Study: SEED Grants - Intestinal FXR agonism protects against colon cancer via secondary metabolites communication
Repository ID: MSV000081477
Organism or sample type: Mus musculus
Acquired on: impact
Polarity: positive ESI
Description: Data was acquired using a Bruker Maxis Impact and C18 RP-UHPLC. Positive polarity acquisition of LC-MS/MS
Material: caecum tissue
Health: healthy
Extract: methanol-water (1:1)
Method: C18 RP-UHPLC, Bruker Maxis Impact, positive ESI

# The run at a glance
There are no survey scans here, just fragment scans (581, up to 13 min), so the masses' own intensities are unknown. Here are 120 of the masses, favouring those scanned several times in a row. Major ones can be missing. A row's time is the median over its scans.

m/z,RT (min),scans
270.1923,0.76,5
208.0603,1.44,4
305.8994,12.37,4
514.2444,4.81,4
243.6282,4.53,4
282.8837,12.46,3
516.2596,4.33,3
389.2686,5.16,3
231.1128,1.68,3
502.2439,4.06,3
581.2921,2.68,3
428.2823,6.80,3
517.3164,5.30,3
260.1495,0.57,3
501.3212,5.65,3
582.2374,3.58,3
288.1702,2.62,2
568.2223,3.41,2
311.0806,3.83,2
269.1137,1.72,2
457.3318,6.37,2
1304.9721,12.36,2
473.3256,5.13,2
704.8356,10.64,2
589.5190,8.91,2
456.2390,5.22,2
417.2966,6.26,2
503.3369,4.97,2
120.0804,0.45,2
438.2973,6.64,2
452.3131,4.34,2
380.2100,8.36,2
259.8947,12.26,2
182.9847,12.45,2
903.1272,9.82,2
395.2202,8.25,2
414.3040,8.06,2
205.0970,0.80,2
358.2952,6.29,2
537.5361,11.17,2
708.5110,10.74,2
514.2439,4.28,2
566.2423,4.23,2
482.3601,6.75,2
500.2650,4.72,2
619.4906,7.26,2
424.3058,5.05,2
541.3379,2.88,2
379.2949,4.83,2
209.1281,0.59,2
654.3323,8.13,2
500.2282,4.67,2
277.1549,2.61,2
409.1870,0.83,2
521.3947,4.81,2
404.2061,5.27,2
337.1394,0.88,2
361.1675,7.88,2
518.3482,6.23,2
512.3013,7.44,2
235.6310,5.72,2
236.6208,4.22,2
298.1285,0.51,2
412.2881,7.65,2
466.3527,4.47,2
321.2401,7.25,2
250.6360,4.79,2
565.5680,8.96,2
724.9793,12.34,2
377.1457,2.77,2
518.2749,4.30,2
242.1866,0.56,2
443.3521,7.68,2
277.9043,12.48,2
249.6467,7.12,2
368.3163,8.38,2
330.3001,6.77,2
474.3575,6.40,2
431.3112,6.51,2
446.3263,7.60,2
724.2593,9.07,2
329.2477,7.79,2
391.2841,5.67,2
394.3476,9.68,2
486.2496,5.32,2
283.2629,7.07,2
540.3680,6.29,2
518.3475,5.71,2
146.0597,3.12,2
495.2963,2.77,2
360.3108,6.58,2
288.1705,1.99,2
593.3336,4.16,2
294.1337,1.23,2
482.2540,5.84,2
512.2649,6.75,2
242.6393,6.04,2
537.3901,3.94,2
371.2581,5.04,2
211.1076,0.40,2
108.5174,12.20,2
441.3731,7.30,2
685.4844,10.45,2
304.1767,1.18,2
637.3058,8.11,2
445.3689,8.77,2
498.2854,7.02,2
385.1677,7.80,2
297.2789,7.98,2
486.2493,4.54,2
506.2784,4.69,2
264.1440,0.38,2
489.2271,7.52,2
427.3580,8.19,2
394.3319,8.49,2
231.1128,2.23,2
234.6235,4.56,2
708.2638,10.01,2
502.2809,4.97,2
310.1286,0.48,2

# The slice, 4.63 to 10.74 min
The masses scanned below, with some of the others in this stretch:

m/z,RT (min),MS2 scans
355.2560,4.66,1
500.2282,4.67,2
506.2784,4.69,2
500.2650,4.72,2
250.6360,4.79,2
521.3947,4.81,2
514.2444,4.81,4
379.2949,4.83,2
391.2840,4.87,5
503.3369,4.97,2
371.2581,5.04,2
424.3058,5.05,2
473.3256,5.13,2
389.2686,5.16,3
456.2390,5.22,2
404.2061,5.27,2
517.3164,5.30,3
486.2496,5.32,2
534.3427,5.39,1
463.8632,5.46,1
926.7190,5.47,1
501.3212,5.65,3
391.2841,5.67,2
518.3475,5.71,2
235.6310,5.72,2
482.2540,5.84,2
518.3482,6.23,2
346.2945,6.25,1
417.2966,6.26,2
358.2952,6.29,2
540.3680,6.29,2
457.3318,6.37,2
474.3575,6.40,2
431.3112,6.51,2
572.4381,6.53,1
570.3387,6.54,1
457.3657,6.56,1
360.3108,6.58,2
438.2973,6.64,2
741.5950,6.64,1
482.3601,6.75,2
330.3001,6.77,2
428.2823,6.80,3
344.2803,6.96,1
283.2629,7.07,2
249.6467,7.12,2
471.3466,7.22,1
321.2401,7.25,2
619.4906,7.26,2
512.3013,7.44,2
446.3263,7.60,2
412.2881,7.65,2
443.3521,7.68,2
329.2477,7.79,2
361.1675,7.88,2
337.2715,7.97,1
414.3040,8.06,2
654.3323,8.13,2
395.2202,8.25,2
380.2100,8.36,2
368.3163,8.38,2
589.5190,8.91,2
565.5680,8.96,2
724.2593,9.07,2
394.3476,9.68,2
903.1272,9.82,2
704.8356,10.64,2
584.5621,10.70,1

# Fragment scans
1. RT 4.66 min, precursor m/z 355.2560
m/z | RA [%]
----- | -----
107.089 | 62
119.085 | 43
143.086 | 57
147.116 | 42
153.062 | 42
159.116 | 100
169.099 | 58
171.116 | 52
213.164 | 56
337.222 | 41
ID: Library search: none. Formula: undetermined. Fragments with one fitting formula: 147.116 C11H15+, 143.086 C11H11+, 119.085 C9H11+.

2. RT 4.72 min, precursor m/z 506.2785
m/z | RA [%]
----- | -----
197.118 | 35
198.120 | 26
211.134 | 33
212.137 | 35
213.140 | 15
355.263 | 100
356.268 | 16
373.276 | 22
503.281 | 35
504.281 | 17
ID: Composition C24H44NO8S+; not identified further. This scan alone may not settle the call.

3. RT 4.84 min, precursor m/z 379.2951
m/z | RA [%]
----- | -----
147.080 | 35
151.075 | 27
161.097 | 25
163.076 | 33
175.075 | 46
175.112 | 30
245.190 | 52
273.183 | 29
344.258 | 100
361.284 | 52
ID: Ion formula probably C22H39N2O3+. Confidence 0.54.
Peak assignments:
  147.080: C10H11O+
  151.075: C9H11O2+
  161.097: C11H13O+
  163.076: C10H11O2+
  175.075: C11H11O2+
  175.112: C12H15O+
  245.190: C17H25O+ (loss of C5H14N2O2)
  344.258: C22H34NO2+ (loss of H2O + NH3)
  361.284: C22H37N2O2+ (loss of H2O)

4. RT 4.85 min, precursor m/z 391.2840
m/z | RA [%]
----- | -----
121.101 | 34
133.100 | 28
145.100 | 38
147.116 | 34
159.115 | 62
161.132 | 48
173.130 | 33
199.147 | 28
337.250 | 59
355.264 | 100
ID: Ion C24H39O4+, likely [M+H]+ of C24H38O4; structure open.

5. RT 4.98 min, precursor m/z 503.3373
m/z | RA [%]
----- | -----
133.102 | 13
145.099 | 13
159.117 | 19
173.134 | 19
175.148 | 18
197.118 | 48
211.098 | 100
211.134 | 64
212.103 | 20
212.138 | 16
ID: Composition C30H47O6+; not identified further. This scan alone may not settle the call.

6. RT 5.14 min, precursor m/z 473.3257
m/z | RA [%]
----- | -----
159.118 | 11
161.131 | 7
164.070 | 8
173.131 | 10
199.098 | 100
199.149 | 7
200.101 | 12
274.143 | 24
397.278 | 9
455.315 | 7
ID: Composition C29H45O5+; not identified further. This scan alone may not settle the call.

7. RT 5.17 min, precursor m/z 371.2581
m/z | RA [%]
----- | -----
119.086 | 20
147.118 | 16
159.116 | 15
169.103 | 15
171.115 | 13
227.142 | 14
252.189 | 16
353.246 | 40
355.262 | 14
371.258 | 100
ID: Composition C24H35O3+; not identified further.

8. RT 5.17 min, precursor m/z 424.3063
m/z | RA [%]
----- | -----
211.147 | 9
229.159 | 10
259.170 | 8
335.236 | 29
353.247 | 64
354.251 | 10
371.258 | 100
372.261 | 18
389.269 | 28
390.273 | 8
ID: Tentatively 3-Dehydrocholic acid, CC(CCC(=O)O)C1CCC2C3C(O)CC4CC(=O)CCC4(C)C3CC(O)C12C (C24H38O5, [M+NH4]+). Confidence 0.64. Likely class: Steroids and steroid derivatives.
Peak assignments:
  211.147: C16H19+
  229.159: C16H21O+
  335.236: C24H31O+
  353.247: C24H33O2+
  371.258: C24H35O3+ (loss of 2 H2O + NH3)
  389.269: C24H37O4+ (loss of H2O + NH3)
Candidates for C24H38O5 [M+NH4]+, with the chance of each:
  64% 3-Dehydrocholic acid, CC(CCC(=O)O)C1CCC2C3C(O)CC4CC(=O)CCC4(C)C3CC(O)C12C
  36% other

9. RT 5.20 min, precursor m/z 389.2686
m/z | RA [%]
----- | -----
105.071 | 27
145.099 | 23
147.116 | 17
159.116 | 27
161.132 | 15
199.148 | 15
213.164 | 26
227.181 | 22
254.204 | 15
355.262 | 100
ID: Composition C24H37O4+; not identified further.

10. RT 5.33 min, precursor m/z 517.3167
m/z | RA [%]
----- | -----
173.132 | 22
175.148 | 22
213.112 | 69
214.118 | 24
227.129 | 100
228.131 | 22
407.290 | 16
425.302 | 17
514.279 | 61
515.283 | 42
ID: Ion formula probably C30H45O7+. This scan alone may not settle the call.

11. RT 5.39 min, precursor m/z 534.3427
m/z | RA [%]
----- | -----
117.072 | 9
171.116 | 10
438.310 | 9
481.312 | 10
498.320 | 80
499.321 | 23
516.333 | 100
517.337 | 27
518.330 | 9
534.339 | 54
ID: Ion formula probably C30H48NO7+. Confidence 0.80.
Peak assignments:
  171.116: C13H15+
  498.320: C30H44NO5+ (loss of 2 H2O)
  516.333: C30H46NO6+ (loss of H2O)
  534.339: C30H48NO7+ (precursor)

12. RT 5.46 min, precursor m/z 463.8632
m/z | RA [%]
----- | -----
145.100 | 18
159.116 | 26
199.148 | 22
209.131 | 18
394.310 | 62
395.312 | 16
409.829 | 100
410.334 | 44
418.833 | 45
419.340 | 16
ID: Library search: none. Formula: undetermined. Fragments with one fitting formula: 159.116 C12H15+.

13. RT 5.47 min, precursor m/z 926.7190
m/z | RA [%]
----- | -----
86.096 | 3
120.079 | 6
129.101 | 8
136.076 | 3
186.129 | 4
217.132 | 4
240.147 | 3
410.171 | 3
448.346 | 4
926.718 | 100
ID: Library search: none. Formula: undetermined. Fragments with one fitting formula: 136.076 C8H10NO+, 86.096 C5H12N+. Possible markers: 136.076 (tyrosine immonium), 86.096 (leucine or isoleucine immonium).

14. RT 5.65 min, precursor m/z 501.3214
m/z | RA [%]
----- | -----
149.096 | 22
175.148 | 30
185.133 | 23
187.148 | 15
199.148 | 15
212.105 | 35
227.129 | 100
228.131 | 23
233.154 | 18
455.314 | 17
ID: Ion C30H45O6+, likely [M+H]+ of C30H44O6; structure open. Confidence 0.76.
Peak assignments:
  149.096: C10H13O+
  175.148: C13H19+
  185.133: C14H17+
  187.148: C14H19+
  199.148: C15H19+
  233.154: C15H21O2+
  455.314: C29H43O4+ (loss of CH2O2)

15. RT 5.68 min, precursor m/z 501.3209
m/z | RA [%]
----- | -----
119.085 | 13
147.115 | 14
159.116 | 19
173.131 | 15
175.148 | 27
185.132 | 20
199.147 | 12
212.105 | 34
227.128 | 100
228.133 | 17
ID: Ion C30H45O6+, likely [M+H]+ of C30H44O6; structure open. Confidence 0.86.
Peak assignments:
  119.085: C9H11+
  159.116: C12H15+
  173.131: C13H17+
  175.148: C13H19+
  185.132: C14H17+
  199.147: C15H19+
  212.105: C11H16O4+•

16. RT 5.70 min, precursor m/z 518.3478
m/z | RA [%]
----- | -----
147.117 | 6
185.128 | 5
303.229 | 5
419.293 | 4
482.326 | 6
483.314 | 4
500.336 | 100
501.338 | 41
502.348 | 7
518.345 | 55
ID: Ion formula probably C30H48NO6+. Confidence 0.51.
Peak assignments:
  147.117: C11H15+
  419.293: C29H39O2+
  482.326: C30H44NO4+ (loss of 2 H2O)
  500.336: C30H46NO5+ (loss of H2O)
  518.345: C30H48NO6+ (precursor)

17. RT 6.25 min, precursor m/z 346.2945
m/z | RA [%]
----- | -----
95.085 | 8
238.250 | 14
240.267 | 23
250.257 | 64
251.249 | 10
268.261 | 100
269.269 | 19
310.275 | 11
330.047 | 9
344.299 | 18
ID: Ion formula probably C19H40NO4+.

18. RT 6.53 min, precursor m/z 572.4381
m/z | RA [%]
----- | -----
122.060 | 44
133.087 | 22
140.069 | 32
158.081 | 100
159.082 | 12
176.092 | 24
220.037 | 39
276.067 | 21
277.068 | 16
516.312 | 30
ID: Ion formula probably C28H62NO10+. This spectrum alone may not be enough to confirm it. Confidence 0.61.
Peak assignments:
  158.081: C7H12NO3+
  176.092: C7H14NO4+

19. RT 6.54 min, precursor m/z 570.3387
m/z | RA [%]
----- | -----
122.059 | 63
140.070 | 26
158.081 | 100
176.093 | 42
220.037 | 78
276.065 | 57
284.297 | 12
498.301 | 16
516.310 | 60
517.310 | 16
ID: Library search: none. Formula: undetermined. Fragments with one fitting formula: 158.081 C7H12NO3+, 140.070 C7H10NO2+.

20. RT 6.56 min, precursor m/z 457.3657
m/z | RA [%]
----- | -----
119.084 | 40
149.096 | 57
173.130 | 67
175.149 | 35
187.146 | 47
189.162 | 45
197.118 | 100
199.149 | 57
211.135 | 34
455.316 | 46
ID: Composition C30H49O3+; not identified further. This scan alone may not settle the call.

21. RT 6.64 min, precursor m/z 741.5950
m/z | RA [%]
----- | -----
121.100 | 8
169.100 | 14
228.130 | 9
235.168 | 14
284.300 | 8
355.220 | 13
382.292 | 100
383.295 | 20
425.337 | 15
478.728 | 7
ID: A weak lead: Cer 20:0;O3, C20H41NO4, [2M+Na]+. This ion alone may not settle the call. Confidence 0.63.
Peak assignments:
  121.100: C9H13+
  169.100: C13H13+
  235.168: C15H23O2+
  355.220: C16H32N2NaO5+
  382.292: C20H41NNaO4+

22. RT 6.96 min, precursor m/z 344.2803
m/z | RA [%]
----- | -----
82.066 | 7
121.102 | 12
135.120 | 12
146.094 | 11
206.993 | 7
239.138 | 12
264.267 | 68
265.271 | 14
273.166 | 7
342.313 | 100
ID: Ion formula probably C19H38NO4+. This scan alone may not settle the call.

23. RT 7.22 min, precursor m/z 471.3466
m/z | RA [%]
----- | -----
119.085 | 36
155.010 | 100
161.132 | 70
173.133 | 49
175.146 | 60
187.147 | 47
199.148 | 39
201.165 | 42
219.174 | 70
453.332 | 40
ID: Ion C30H47O4+, likely [M+H]+ of C30H46O4; structure open.

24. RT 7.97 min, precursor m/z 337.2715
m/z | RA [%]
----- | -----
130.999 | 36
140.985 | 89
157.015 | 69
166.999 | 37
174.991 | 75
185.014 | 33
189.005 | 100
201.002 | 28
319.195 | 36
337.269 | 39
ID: Composition C19H38NaO3+; not identified further. This ion alone may not settle the call. Much of the strong signal is not assigned to this ion.

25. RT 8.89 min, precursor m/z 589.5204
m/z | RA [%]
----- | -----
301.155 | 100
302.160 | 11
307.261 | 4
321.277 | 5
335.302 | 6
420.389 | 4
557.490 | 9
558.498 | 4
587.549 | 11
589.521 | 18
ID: Composition C38H69O4+; not identified further. This scan alone may not settle the call. Much of the strong signal is not assigned to this ion.

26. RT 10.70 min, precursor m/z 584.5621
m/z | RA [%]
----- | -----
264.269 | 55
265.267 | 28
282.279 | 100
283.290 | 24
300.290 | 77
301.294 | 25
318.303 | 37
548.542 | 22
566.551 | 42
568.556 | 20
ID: Ion C36H74NO4+, likely [M+H]+ of C36H73NO4; structure open. Confidence 0.78.
Peak assignments:
  264.269: C18H34N+
  282.279: C18H36NO+
  300.290: C18H38NO2+
  566.551: C36H72NO3+ (loss of H2O)

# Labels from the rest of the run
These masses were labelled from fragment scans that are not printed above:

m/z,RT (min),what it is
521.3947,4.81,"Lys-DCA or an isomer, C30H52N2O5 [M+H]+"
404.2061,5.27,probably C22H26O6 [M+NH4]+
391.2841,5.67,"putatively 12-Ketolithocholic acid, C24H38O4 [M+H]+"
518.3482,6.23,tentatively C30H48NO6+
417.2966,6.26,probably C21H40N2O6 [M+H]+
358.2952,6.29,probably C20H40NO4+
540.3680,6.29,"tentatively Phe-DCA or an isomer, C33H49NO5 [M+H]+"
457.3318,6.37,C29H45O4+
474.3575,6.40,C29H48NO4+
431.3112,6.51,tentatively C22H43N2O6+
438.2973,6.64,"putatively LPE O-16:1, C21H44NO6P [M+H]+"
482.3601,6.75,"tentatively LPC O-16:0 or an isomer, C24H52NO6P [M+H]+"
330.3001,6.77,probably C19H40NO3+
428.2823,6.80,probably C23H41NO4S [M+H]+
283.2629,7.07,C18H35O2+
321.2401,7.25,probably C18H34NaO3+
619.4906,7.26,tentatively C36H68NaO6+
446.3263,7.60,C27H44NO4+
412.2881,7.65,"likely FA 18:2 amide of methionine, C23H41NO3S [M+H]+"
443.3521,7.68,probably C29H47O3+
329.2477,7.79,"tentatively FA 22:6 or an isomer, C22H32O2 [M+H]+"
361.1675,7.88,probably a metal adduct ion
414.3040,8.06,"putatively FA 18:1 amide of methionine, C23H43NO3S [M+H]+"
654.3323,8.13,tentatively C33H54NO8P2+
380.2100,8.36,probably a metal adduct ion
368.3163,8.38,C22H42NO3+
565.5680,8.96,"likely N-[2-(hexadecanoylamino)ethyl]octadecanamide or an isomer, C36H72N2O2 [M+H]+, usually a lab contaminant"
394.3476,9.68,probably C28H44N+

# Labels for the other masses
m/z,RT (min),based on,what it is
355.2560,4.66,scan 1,no label
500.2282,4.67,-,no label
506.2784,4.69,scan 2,probably C24H44NO8S+
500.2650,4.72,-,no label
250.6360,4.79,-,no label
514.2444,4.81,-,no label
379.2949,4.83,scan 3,tentatively C22H39N2O3+
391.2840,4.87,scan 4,probably C24H38O4 [M+H]+
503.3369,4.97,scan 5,probably C30H47O6+
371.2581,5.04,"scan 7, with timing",probably [M+H-2H2O]+ of the molecule that gives 424.3058 (tentatively 3-Dehydrocholic acid)
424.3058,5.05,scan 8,"tentatively 3-Dehydrocholic acid, C24H38O5 [M+NH4]+"
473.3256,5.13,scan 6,probably C29H45O5+
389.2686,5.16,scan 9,probably C24H37O4+
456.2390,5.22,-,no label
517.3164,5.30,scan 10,tentatively C30H45O7+
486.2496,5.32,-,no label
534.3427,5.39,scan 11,tentatively C30H48NO7+
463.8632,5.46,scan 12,no label
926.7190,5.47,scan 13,no label
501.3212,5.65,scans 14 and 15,probably C30H44O6 [M+H]+
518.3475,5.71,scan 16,tentatively C30H48NO6+
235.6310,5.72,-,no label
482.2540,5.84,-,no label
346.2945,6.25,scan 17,tentatively C19H40NO4+
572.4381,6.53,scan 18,tentatively C28H62NO10+
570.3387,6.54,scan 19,no label
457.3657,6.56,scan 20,probably C30H49O3+
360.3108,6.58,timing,probably [M+H]+ of the molecule that gives 741.5950 (tentatively Cer 20:0;O3)
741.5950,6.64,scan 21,"tentatively Cer 20:0;O3, C20H41NO4 [2M+Na]+"
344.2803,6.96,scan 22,tentatively C19H38NO4+
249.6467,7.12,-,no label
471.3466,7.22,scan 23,probably C30H46O4 [M+H]+
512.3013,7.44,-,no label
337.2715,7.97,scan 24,probably C19H38NaO3+ (the spectrum may be mixed)
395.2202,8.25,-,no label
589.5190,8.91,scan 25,probably C38H69O4+ (the spectrum may be mixed)
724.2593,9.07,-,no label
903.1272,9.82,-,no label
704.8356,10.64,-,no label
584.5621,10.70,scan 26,probably C36H73NO4 [M+H]+

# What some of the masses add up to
- At 5.05 min, 2 masses probably come from one molecule, tentatively 3-Dehydrocholic acid (C24H38O5): 424.3058 [M+NH4]+ and 371.2581 [M+H-2H2O]+.
- At 6.64 min, 2 masses probably come from one molecule, tentatively Cer 20:0;O3 (C20H41NO4): 741.5950 [2M+Na]+ and 360.3108 [M+H]+.